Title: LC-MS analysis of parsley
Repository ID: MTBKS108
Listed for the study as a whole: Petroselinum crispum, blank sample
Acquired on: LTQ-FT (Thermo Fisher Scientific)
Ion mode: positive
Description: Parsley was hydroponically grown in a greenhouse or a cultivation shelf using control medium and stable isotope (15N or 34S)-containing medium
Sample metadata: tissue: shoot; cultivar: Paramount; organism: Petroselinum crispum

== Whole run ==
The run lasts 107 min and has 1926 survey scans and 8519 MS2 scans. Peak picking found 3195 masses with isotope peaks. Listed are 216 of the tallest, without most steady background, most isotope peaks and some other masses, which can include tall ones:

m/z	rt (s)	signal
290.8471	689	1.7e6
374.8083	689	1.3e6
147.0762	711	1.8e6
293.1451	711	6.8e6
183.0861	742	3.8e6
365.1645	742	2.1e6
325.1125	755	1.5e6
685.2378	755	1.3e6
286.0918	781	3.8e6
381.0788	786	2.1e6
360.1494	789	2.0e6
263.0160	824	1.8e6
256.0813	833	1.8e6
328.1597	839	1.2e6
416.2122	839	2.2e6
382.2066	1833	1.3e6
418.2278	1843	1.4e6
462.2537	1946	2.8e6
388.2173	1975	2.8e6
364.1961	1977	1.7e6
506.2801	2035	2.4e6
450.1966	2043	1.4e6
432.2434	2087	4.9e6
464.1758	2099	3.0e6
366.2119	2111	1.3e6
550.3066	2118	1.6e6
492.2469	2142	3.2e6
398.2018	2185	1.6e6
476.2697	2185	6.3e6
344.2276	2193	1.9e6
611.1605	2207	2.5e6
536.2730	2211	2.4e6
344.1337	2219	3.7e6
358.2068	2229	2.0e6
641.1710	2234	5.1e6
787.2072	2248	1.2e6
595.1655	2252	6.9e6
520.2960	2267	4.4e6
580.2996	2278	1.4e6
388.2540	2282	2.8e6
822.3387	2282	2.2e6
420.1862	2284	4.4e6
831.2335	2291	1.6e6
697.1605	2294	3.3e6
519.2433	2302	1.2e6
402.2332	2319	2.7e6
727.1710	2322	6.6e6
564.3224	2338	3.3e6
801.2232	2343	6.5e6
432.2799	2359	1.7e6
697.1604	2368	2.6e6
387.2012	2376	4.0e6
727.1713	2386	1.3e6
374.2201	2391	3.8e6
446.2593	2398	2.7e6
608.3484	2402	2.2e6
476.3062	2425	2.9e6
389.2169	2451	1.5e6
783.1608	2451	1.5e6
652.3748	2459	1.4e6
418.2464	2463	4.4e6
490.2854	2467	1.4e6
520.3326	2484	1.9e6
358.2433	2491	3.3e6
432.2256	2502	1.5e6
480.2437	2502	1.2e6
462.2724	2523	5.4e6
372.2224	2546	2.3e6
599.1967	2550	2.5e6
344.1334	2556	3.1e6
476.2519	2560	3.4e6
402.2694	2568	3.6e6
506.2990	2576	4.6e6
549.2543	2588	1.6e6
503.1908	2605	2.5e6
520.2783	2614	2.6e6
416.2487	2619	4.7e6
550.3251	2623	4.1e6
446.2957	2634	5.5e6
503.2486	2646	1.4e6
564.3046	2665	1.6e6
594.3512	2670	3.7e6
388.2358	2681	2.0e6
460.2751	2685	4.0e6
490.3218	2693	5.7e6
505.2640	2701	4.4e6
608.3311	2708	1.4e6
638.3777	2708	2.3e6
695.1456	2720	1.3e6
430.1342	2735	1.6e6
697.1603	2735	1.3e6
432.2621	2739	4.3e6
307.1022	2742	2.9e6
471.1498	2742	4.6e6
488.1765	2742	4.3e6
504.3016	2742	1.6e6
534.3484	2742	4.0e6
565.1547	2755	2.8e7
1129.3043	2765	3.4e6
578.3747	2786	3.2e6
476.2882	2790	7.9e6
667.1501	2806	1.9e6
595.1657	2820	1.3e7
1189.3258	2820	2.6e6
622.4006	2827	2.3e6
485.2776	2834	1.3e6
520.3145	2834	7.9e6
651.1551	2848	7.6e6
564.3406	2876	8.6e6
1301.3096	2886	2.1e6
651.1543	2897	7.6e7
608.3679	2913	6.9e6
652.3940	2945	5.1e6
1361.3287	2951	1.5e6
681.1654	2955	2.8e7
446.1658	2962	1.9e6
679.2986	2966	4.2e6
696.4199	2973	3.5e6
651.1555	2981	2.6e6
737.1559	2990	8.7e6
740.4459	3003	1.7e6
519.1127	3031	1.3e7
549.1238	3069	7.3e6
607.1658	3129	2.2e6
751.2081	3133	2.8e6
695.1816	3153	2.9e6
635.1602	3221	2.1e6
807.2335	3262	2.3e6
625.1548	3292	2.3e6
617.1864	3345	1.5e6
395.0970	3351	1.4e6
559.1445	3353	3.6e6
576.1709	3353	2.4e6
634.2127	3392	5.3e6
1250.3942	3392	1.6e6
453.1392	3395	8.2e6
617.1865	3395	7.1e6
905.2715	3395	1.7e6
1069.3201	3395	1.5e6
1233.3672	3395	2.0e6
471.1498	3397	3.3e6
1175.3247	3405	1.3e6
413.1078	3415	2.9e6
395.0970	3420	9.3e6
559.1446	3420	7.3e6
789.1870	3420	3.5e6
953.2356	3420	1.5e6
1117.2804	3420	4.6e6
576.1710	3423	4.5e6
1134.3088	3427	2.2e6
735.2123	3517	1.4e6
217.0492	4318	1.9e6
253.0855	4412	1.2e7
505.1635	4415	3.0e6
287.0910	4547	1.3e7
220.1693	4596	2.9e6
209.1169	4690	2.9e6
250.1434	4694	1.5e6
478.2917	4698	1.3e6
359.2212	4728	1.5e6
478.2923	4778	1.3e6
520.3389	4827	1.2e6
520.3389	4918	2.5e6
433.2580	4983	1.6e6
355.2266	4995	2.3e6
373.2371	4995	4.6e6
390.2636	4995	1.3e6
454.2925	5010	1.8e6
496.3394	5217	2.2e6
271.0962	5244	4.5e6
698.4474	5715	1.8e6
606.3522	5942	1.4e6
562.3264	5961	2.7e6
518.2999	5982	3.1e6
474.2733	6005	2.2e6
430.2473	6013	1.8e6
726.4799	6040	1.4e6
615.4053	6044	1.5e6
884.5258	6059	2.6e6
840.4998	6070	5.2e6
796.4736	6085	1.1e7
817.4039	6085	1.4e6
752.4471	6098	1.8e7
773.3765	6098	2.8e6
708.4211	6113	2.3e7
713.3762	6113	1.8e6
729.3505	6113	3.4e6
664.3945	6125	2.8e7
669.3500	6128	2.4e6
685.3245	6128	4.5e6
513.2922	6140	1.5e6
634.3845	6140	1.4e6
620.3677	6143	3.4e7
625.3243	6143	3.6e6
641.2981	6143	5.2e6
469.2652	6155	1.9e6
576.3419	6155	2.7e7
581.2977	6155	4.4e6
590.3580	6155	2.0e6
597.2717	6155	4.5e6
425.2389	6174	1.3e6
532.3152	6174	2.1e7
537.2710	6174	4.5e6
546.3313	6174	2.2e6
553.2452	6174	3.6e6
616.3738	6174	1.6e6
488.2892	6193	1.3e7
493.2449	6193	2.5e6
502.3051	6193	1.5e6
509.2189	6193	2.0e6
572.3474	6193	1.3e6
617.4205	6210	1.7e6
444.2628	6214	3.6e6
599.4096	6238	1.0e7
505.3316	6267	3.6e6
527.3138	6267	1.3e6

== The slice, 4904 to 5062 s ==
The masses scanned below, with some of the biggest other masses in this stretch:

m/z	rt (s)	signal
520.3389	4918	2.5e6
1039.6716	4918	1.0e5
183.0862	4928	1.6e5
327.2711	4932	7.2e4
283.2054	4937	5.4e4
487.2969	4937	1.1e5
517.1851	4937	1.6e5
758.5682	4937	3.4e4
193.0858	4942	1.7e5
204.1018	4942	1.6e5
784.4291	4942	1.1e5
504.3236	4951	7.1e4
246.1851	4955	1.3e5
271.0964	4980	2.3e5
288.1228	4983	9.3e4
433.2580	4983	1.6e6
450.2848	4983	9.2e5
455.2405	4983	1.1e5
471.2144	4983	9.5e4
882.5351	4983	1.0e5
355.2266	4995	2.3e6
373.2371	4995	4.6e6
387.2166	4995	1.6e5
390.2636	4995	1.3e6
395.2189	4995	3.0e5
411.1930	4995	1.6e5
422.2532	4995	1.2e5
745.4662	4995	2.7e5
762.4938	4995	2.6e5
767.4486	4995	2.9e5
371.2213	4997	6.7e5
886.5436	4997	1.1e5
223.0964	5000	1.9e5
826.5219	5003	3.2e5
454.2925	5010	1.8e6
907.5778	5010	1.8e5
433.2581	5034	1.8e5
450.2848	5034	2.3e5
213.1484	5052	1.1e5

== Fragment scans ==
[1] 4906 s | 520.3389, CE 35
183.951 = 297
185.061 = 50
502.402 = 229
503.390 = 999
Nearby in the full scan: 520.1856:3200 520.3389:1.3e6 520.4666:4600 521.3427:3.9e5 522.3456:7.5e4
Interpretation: Tentative composition C26H51NO7P+. This scan alone may not settle the call. Much of the strong signal is not assigned to this ion.

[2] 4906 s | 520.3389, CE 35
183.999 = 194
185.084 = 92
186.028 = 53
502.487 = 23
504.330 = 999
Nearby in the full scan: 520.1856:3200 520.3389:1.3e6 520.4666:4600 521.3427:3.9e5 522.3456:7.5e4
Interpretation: Tentative composition C26H51NO7P+. This scan alone may not settle the call. Much of the strong signal is not assigned to this ion.

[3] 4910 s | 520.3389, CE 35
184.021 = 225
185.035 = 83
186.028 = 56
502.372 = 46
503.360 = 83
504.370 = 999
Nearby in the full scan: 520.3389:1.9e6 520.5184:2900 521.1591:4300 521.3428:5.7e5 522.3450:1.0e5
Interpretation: Tentative composition C26H51NO7P+. This scan alone may not settle the call. Much of the strong signal is not assigned to this ion.

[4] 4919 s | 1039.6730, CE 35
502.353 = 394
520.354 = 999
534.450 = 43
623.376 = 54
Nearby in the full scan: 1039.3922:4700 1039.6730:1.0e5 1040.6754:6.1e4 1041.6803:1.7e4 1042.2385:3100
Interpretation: Tentative composition C52H101N2O14P2+. Another ion of the same compound would help confirm this. Much of the strong signal is not assigned to this ion.

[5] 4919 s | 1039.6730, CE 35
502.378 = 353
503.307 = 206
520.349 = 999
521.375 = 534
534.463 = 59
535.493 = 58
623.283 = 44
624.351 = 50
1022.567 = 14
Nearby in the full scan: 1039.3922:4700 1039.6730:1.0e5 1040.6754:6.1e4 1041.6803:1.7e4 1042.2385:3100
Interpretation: Tentative composition C52H101N2O14P2+. Another ion of the same compound would help confirm this. Much of the strong signal is not assigned to this ion.

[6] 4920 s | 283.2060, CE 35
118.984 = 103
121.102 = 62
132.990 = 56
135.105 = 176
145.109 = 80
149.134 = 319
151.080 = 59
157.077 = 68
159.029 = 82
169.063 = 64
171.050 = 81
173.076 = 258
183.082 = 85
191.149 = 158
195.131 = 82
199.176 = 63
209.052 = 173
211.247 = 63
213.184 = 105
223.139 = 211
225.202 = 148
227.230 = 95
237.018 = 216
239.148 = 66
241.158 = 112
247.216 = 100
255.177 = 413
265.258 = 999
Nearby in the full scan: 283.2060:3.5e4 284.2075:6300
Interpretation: No confident formula. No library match.

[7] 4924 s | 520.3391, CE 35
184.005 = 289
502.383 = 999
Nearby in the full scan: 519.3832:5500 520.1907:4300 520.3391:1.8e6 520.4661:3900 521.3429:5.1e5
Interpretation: Tentative composition C26H51NO7P+. This scan alone may not settle the call. Much of the strong signal is not assigned to this ion.

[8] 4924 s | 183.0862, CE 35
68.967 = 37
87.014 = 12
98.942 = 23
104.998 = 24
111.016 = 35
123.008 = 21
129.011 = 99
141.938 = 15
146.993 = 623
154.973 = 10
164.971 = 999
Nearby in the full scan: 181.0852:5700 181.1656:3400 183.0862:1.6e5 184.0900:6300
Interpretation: Tentative composition C6H15O6+. Much of the strong signal is not assigned to this ion.

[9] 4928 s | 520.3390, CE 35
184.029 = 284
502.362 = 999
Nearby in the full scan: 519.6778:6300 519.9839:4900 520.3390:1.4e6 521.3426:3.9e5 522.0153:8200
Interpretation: Tentative composition C26H51NO7P+. This scan alone may not settle the call. Much of the strong signal is not assigned to this ion.

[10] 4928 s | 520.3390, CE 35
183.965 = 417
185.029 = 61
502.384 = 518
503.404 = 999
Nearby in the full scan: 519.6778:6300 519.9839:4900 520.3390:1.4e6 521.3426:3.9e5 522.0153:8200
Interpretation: Tentative composition C26H51NO7P+. Much of the strong signal is not assigned to this ion.

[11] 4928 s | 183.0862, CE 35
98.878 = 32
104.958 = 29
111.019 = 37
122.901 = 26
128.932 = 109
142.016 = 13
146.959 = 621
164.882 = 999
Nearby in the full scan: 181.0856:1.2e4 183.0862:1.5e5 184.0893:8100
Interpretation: Tentative composition C6H15O6+. Much of the strong signal is not assigned to this ion.

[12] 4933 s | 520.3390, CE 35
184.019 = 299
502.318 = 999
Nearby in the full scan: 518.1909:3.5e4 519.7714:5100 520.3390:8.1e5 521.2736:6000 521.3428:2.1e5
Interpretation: Tentative composition C26H51NO7P+. This scan alone may not settle the call. Much of the strong signal is not assigned to this ion.

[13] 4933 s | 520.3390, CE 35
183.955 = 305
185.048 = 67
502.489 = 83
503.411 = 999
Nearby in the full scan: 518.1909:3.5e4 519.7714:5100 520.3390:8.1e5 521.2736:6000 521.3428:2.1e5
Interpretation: Tentative composition C26H51NO7P+. This scan alone may not settle the call. Much of the strong signal is not assigned to this ion.

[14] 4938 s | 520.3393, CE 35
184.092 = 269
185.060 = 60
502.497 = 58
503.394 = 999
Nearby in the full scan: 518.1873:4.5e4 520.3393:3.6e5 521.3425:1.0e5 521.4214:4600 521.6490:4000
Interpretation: Tentative composition C26H51NO7P+. This scan alone may not settle the call. Much of the strong signal is not assigned to this ion.

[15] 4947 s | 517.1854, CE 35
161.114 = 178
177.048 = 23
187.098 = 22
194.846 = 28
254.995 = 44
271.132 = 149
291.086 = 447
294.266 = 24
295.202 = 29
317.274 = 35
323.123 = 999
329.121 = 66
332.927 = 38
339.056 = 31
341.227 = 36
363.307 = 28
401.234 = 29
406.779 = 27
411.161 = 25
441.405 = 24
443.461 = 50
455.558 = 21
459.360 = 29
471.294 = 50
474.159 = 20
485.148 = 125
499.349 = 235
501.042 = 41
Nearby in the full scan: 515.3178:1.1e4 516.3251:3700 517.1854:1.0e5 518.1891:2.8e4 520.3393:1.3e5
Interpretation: Tentative composition C30H29O8+. Much of the strong signal is not assigned to this ion.

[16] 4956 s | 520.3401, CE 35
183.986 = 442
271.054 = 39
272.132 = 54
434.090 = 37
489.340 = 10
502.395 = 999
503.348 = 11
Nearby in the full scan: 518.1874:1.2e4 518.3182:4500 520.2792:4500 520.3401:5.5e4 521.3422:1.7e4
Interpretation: Tentative composition C26H51NO7P+. This scan alone may not settle the call. Much of the strong signal is not assigned to this ion.

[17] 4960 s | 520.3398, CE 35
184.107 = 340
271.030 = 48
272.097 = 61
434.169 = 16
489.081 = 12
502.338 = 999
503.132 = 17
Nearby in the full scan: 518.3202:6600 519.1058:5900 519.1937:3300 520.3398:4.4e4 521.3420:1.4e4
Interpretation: Tentative composition C26H51NO7P+. Much of the strong signal is not assigned to this ion.

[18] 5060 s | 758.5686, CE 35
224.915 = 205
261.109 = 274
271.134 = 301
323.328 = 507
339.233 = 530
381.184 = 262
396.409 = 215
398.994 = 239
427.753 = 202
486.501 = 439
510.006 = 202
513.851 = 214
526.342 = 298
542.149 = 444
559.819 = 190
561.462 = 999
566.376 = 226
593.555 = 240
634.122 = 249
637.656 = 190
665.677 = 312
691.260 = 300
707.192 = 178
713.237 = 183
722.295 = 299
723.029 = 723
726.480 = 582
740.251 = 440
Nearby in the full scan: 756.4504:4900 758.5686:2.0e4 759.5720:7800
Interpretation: Tentative composition C42H81NO8P+. Much of the strong signal is not assigned to this ion.

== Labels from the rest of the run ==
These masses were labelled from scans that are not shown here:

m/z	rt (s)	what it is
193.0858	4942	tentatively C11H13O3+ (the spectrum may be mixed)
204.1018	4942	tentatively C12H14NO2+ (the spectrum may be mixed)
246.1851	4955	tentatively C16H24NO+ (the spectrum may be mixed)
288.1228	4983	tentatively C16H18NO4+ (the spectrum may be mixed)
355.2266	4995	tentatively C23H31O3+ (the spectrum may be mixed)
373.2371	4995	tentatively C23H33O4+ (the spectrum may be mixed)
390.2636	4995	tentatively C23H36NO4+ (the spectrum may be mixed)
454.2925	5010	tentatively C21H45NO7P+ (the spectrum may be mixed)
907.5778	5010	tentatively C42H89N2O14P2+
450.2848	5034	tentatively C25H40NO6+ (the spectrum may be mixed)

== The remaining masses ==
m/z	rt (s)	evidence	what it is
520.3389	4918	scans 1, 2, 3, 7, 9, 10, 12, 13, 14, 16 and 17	tentatively C26H51NO7P+ (the spectrum may be mixed)
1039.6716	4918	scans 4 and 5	tentatively C52H101N2O14P2+ (the spectrum may be mixed)
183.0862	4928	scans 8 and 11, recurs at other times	tentatively C6H15O6+ (the spectrum may be mixed) (perhaps background, or a peak's tail)
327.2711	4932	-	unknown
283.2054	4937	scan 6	unknown
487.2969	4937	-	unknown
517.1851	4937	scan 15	tentatively C30H29O8+ (the spectrum may be mixed)
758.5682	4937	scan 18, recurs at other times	tentatively C42H81NO8P+ (the spectrum may be mixed) (perhaps background, or a peak's tail)
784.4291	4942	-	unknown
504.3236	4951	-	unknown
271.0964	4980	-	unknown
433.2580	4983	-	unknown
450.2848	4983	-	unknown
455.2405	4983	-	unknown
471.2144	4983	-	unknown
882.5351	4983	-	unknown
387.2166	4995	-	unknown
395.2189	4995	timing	probably [M+Na]+ of the molecule that gives 373.2371 (tentatively C23H32O4)
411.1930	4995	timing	probably [M+K]+ of the molecule that gives 373.2371 (tentatively C23H32O4)
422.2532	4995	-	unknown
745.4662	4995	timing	probably [2M+H]+ of the molecule that gives 373.2371 (tentatively C23H32O4)
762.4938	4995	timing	probably [2M+NH4]+ of the molecule that gives 373.2371 (tentatively C23H32O4)
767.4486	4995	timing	probably [2M+Na]+ of the molecule that gives 373.2371 (tentatively C23H32O4)
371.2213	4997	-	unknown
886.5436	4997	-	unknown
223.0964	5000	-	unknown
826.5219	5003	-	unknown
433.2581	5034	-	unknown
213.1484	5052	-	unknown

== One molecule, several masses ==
- At 4995 s, 6 masses probably come from one molecule, C23H32O4: 373.2371 [M+H]+, 395.2189 [M+Na]+, 411.1930 [M+K]+, 745.4662 [2M+H]+, 767.4486 [2M+Na]+ and 762.4938 [2M+NH4]+.